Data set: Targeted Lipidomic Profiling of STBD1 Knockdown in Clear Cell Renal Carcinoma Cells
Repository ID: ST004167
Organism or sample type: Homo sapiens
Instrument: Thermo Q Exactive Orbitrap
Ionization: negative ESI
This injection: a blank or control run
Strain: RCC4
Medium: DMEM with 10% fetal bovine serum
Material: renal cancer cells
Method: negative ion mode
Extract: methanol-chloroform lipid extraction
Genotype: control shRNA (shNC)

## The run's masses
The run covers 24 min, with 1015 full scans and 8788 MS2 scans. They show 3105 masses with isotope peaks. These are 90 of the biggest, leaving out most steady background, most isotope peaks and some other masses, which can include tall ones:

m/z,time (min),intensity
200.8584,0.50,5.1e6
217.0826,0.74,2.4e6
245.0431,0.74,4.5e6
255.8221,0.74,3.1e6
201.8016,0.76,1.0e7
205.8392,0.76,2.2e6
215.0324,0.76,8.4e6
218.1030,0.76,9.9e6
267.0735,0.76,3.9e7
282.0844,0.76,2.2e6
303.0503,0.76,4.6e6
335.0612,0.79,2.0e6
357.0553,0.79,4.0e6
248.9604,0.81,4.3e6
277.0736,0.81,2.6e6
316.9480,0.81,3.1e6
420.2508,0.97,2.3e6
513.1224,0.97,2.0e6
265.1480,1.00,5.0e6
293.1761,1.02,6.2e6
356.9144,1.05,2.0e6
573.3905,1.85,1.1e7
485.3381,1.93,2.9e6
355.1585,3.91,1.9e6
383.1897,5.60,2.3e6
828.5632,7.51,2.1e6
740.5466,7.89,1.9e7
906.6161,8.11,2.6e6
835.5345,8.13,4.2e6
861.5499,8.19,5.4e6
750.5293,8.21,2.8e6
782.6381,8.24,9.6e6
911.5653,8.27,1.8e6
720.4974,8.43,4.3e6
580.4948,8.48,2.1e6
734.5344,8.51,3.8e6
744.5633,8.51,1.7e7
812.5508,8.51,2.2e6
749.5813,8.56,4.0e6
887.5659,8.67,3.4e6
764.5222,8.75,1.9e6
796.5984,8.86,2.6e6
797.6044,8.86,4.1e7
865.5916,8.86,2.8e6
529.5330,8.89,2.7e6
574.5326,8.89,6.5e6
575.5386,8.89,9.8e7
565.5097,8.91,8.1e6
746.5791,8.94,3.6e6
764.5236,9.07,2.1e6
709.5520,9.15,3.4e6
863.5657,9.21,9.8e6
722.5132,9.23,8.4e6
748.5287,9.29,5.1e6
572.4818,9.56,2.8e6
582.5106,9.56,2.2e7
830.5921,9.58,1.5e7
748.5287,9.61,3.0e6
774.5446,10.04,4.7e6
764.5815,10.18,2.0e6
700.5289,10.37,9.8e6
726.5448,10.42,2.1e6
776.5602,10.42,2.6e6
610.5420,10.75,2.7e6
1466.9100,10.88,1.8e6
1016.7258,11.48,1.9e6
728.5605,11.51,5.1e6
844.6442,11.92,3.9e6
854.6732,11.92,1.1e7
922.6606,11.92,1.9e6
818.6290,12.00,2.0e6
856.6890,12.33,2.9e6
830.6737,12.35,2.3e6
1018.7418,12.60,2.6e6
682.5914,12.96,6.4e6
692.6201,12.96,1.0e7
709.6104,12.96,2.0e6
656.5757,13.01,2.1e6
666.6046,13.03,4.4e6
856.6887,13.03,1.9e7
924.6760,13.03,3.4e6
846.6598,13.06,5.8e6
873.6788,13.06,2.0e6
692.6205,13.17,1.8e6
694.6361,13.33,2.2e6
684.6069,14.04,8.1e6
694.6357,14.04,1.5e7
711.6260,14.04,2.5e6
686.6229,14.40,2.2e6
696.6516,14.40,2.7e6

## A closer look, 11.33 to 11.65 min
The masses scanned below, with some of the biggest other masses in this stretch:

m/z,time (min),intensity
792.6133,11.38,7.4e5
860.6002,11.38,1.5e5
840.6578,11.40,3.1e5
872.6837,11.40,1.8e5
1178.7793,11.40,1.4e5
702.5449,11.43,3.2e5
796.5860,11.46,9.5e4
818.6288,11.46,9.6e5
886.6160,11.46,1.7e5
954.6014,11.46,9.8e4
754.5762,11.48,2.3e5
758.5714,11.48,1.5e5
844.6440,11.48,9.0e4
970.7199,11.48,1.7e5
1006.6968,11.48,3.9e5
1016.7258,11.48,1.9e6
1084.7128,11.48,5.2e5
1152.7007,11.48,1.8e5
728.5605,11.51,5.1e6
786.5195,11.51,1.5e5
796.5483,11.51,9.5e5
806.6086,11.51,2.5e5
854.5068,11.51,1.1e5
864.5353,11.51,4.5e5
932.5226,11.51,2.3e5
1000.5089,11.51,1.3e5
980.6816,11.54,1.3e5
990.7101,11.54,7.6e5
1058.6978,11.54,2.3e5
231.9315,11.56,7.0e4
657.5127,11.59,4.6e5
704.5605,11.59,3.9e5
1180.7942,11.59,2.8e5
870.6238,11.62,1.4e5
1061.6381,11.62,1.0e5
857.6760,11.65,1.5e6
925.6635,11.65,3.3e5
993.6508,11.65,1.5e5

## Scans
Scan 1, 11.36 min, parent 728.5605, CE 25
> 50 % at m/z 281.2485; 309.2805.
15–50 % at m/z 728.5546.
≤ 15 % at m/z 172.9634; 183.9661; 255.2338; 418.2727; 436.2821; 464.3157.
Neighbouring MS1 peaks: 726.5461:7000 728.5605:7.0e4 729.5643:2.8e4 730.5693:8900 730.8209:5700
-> The ion is C41H79NO7P-. (p = 1.00). Class: Glycerophospholipids.
Fragment ions:
728.5546: C41H79NO7P- precursor
464.3157: C23H47NO6P-
436.2821: C21H43NO6P-
418.2727: C21H41NO5P-
309.2805: C20H37O2-
281.2485: C18H33O2-
255.2338: C16H31O2-
183.9661: C2H3NO7P-

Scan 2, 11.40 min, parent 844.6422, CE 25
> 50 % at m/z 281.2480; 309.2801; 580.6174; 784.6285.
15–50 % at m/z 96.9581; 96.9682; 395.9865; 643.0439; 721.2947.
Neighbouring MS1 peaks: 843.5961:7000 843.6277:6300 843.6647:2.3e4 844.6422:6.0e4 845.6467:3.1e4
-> The ion is C47H91NO9P-. (p = 0.94). Class: Glycerophospholipids. This scan alone may not settle the call.
Fragment ions:
309.2801: C20H37O2-
281.2480: C18H33O2-

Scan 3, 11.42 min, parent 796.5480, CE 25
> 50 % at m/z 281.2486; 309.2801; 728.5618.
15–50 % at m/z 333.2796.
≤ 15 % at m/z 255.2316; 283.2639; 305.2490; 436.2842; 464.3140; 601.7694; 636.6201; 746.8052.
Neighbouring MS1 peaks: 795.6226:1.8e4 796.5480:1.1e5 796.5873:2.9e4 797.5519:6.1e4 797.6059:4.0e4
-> The ion is C42H80NNaO9P-. (p = 0.93). Class: Glycerophospholipids. This ion alone may not settle the call.
Fragment ions:
728.5618: C41H79NO7P- (loss of CHNaO2)
464.3140: C23H47NO6P-
333.2796: C22H37O2-
309.2801: C20H37O2-
305.2490: C20H33O2-
283.2639: C18H35O2-
281.2486: C18H33O2-

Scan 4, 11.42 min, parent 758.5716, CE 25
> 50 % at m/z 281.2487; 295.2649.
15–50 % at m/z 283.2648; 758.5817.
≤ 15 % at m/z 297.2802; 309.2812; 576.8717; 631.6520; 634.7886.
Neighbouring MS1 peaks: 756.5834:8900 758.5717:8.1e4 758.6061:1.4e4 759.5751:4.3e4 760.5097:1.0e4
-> C42H81NO8P-; most likely C42H82NO8P as [M-H]-. No structure assigned. (p = 0.95). Class: Glycerophospholipids.
Fragment ions:
297.2802: C19H37O2-
295.2649: C19H35O2-
283.2648: C18H35O2-
281.2487: C18H33O2-

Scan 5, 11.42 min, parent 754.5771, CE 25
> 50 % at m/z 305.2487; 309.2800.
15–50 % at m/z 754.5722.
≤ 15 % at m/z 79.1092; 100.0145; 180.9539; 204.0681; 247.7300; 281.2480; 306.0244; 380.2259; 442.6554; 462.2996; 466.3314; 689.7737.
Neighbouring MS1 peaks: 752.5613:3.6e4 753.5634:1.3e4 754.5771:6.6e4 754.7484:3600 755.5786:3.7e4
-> C43H81NO7P-; most likely C43H82NO7P as [M-H]-. No structure assigned. (p = 0.93). Class: Glycerophospholipids.
Fragment ions:
754.5722: C43H81NO7P- precursor
466.3314: C23H49NO6P-
462.2996: C23H45NO6P-
309.2800: C20H37O2-
305.2487: C20H33O2-
281.2480: C18H33O2-
180.9539: C3H2O7P-

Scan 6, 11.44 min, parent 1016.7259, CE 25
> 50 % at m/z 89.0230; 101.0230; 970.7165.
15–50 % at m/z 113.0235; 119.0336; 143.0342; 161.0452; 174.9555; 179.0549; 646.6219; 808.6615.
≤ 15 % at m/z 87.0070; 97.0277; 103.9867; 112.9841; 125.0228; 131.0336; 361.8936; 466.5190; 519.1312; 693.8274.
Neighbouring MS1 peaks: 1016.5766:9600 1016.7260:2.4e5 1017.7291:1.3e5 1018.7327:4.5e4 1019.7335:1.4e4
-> Best ion formula, uncertain: C55H102NO15-. This ion alone may not settle the call.

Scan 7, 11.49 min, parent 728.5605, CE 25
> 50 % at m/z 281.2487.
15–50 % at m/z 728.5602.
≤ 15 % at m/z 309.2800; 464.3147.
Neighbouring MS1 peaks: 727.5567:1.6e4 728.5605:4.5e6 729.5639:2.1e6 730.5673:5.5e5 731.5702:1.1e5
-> The ion is C41H79NO7P-. (p = 1.00). Class: Glycerophospholipids.
Fragment ions:
728.5602: C41H79NO7P- precursor
464.3147: C23H47NO6P-
309.2800: C20H37O2-
281.2487: C18H33O2-

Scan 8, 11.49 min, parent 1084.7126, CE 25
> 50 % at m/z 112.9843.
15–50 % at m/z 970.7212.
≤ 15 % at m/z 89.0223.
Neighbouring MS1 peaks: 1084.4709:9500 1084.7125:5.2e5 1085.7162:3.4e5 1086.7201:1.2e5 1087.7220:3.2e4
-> Appears at about the same time as scan 6, and the two masses fit one molecule, C54H101NO13, as [M+HCOO]- there and [M+HCOO+HCOONa]- here. Without that clue: The ion is C56H101F3NO15-. This ion alone may not settle the call.

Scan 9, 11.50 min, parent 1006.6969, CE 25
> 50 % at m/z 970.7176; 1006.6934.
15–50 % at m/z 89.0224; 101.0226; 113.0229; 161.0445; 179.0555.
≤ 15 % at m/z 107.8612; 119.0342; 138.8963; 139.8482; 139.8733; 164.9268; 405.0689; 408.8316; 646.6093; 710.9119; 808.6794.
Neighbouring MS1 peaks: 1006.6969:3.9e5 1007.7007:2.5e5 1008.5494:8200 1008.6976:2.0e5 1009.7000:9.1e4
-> Elutes with scan 6, and the two masses fit one molecule, C54H101NO13, as [M+HCOO]- there and [M+Cl]- here. So this ion is probably C54H101ClNO13-.
Fragment ions:
1006.6934: C54H101ClNO13- precursor
970.7176: C54H100NO13- (loss of HCl)
808.6794: C46H95ClNO7-
179.0555: C6H11O6-
161.0445: C6H9O5-
119.0342: C4H7O4-

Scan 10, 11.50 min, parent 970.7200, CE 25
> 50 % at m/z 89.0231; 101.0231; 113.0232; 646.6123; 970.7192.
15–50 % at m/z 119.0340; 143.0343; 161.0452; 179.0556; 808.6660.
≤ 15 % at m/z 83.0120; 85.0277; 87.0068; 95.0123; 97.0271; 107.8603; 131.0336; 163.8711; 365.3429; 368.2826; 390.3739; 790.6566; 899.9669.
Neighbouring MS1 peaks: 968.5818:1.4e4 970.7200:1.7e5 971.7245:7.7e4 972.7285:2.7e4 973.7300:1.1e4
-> Appears at about the same time as scan 9, and the two masses fit one molecule, C54H101NO13, as [M+Cl]- there and [M-H]- here. So this ion is probably C54H100NO13-.

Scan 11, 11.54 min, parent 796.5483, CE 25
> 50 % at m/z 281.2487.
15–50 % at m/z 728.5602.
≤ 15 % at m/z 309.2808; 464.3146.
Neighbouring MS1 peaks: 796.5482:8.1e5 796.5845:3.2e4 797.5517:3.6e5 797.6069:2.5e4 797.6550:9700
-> A weak lead: PE O-36:2, C41H80NO7P, [M-H+HCOONa]-. This ion alone may not settle the call. (p = 0.67).
Fragment ions:
728.5602: C41H79NO7P- (loss of CHNaO2)
464.3146: C23H47NO6P-
309.2808: C20H37O2-
281.2487: C18H33O2-

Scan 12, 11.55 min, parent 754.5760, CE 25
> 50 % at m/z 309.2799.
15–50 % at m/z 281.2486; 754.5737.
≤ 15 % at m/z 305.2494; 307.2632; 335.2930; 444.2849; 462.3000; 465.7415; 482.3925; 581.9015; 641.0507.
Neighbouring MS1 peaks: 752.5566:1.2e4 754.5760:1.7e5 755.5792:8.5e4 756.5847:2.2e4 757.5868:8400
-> C43H81NO7P-; most likely C43H82NO7P as [M-H]-. No structure assigned. (p = 0.97). Class: Glycerophospholipids.
Fragment ions:
754.5737: C43H81NO7P- precursor
462.3000: C23H45NO6P-
309.2799: C20H37O2-
307.2632: C20H35O2-
305.2494: C20H33O2-
281.2486: C18H33O2-

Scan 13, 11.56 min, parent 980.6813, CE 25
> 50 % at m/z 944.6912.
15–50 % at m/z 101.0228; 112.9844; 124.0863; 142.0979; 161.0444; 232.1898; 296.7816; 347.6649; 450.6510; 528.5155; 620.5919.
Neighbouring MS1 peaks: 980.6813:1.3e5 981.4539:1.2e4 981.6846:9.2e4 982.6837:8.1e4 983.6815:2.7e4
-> Best ion formula, uncertain: C52H99ClNO13-. This ion alone may not settle the call. Much of the strong signal is not assigned to this ion.

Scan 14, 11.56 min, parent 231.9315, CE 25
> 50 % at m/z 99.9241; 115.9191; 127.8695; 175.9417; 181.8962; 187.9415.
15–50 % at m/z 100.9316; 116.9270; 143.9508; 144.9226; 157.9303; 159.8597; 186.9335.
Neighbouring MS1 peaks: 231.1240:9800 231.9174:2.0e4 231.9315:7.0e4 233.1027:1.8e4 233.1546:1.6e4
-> Reads as inorganic or metal-containing ion. (p = 0.80)

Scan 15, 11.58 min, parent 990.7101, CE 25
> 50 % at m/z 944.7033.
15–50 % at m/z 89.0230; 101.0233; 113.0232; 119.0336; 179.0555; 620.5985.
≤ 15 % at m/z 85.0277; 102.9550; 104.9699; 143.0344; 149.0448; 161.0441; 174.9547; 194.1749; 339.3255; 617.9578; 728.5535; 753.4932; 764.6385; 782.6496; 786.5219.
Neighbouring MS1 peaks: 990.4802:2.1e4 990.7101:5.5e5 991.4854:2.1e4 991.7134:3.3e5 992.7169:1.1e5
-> Elutes with scan 13, and the two masses fit one molecule, C52H99NO13, as [M+Cl]- there and [M+HCOO]- here. The ion is then C53H100NO15-.
Fragment ions:
944.7033: C52H98NO13- (loss of CH2O2)
786.5219: C38H76NO15-
782.6496: C46H88NO8-
728.5535: C37H78NO12-
620.5985: C40H78NO3-
179.0555: C6H11O6-
149.0448: C5H9O5-
143.0344: C6H7O4-

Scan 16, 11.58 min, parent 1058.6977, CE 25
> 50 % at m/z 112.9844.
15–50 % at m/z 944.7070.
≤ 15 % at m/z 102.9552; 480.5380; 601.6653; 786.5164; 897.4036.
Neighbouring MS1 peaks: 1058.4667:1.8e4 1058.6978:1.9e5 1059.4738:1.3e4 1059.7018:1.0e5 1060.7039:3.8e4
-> Elutes with scan 13, and together they fit one molecule, C52H99NO13, as [M+Cl]- there and [M+CF3COO]- here. From this scan alone: Best ion formula, uncertain: C54H101NNaO17-. This ion alone may not settle the call.

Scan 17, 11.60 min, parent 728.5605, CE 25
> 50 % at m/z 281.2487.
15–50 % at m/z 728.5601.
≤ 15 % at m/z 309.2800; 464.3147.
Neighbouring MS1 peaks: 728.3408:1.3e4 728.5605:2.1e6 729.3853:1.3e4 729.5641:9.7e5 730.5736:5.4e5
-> Comes out with scan 11, and together they fit one molecule, C41H80NO7P, as [M-H+HCOONa]- there and [M-H]- here. So this ion is probably C41H79NO7P-.
Fragment ions:
728.5601: C41H79NO7P- precursor
464.3147: C23H47NO6P-
309.2800: C20H37O2-
281.2487: C18H33O2-

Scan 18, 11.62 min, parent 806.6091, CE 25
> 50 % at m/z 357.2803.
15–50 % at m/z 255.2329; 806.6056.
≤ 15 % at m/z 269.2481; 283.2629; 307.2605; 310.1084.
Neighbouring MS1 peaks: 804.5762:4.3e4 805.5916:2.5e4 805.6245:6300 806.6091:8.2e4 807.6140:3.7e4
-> A weak lead: PE O-42:5, C47H86NO7P, [M-H]-. This scan alone may not settle the call. (p = 0.68).
Fragment ions:
806.6056: C47H85NO7P- precursor
357.2803: C24H37O2-
310.1084: C18H16NO4-
269.2481: C17H33O2-
255.2329: C16H31O2-

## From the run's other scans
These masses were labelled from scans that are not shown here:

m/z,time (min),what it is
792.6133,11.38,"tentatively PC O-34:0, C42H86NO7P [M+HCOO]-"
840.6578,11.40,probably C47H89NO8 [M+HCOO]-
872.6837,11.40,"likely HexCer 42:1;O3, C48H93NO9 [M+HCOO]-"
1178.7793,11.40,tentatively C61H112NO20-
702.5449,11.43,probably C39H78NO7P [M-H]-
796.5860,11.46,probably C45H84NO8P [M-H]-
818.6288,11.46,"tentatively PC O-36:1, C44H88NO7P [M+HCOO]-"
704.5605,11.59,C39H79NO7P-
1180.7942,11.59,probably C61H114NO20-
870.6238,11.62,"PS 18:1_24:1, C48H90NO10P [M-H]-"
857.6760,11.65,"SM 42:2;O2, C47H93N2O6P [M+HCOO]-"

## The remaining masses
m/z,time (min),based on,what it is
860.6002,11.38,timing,probably [M+HCOO+HCOONa]- of the molecule that gives 792.6133 (tentatively PC O-34:0)
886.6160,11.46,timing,probably [M+HCOO+HCOONa]- of the molecule that gives 818.6288 (tentatively PC O-36:1)
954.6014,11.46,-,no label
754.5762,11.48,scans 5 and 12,probably C43H82NO7P [M-H]-
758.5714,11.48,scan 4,probably C42H82NO8P [M-H]-
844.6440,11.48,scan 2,probably C47H91NO9P-
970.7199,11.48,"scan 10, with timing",probably [M-H]- of the molecule that gives 1006.6968 (C54H101NO13)
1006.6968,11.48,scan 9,probably C54H101NO13 [M+Cl]-
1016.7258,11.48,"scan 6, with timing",probably [M+HCOO]- of the molecule that gives 1006.6968 (C54H101NO13)
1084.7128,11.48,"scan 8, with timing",probably [M+CF3COO]- of the molecule that gives 1006.6968 (C54H101NO13)
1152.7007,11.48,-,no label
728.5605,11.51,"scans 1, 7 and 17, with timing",probably [M-H]- of the molecule that gives 796.5483 (tentatively PE O-36:2)
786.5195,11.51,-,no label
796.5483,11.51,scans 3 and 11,"tentatively PE O-36:2, C41H80NO7P [M-H+HCOONa]-"
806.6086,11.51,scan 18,"tentatively PE O-42:5, C47H86NO7P [M-H]-"
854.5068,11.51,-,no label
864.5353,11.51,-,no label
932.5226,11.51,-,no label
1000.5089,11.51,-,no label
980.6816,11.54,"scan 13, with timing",probably [M+Cl]- of the molecule that gives 990.7101 (C52H99NO13)
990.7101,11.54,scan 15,"C53H100NO15-, which with 980.6816 and 1058.6978 fits [M+HCOO]- of C52H99NO13"
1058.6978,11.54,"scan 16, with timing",probably [M+HCOO+HCOONa]- of the molecule that gives 990.7101 (C52H99NO13)
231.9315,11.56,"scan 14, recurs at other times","probably an inorganic or metal-containing ion (perhaps background, or a peak's tail)"
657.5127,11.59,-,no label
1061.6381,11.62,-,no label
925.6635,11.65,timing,probably [M+HCOO+HCOONa]- of the molecule that gives 857.6760 (SM 42:2;O2)
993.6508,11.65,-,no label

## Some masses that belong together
- At 11.38 min, 2 masses probably come from one molecule, tentatively PC O-34:0 (C42H86NO7P): 792.6133 [M+HCOO]- and 860.6002 [M+HCOO+HCOONa]-.
- At 11.46 min, 2 masses probably come from one molecule, tentatively PC O-36:1 (C44H88NO7P): 818.6288 [M+HCOO]- and 886.6160 [M+HCOO+HCOONa]-.
- At 11.48 min, 4 masses probably come from one molecule, C54H101NO13: 1006.6968 [M+Cl]-, 970.7199 [M-H]-, 1016.7258 [M+HCOO]- and 1084.7128 [M+CF3COO]-.
- At 11.51 min, 2 masses probably come from one molecule, tentatively PE O-36:2 (C41H80NO7P): 796.5483 [M-H+HCOONa]- and 728.5605 [M-H]-.
- At 11.54 min, 3 masses probably come from one molecule, C52H99NO13: 990.7101 [M+HCOO]-, 980.6816 [M+Cl]- and 1058.6978 [M+HCOO+HCOONa]-.
- At 11.65 min, 2 masses probably come from one molecule, SM 42:2;O2 (C47H93N2O6P): 857.6760 [M+HCOO]- and 925.6635 [M+HCOO+HCOONa]-.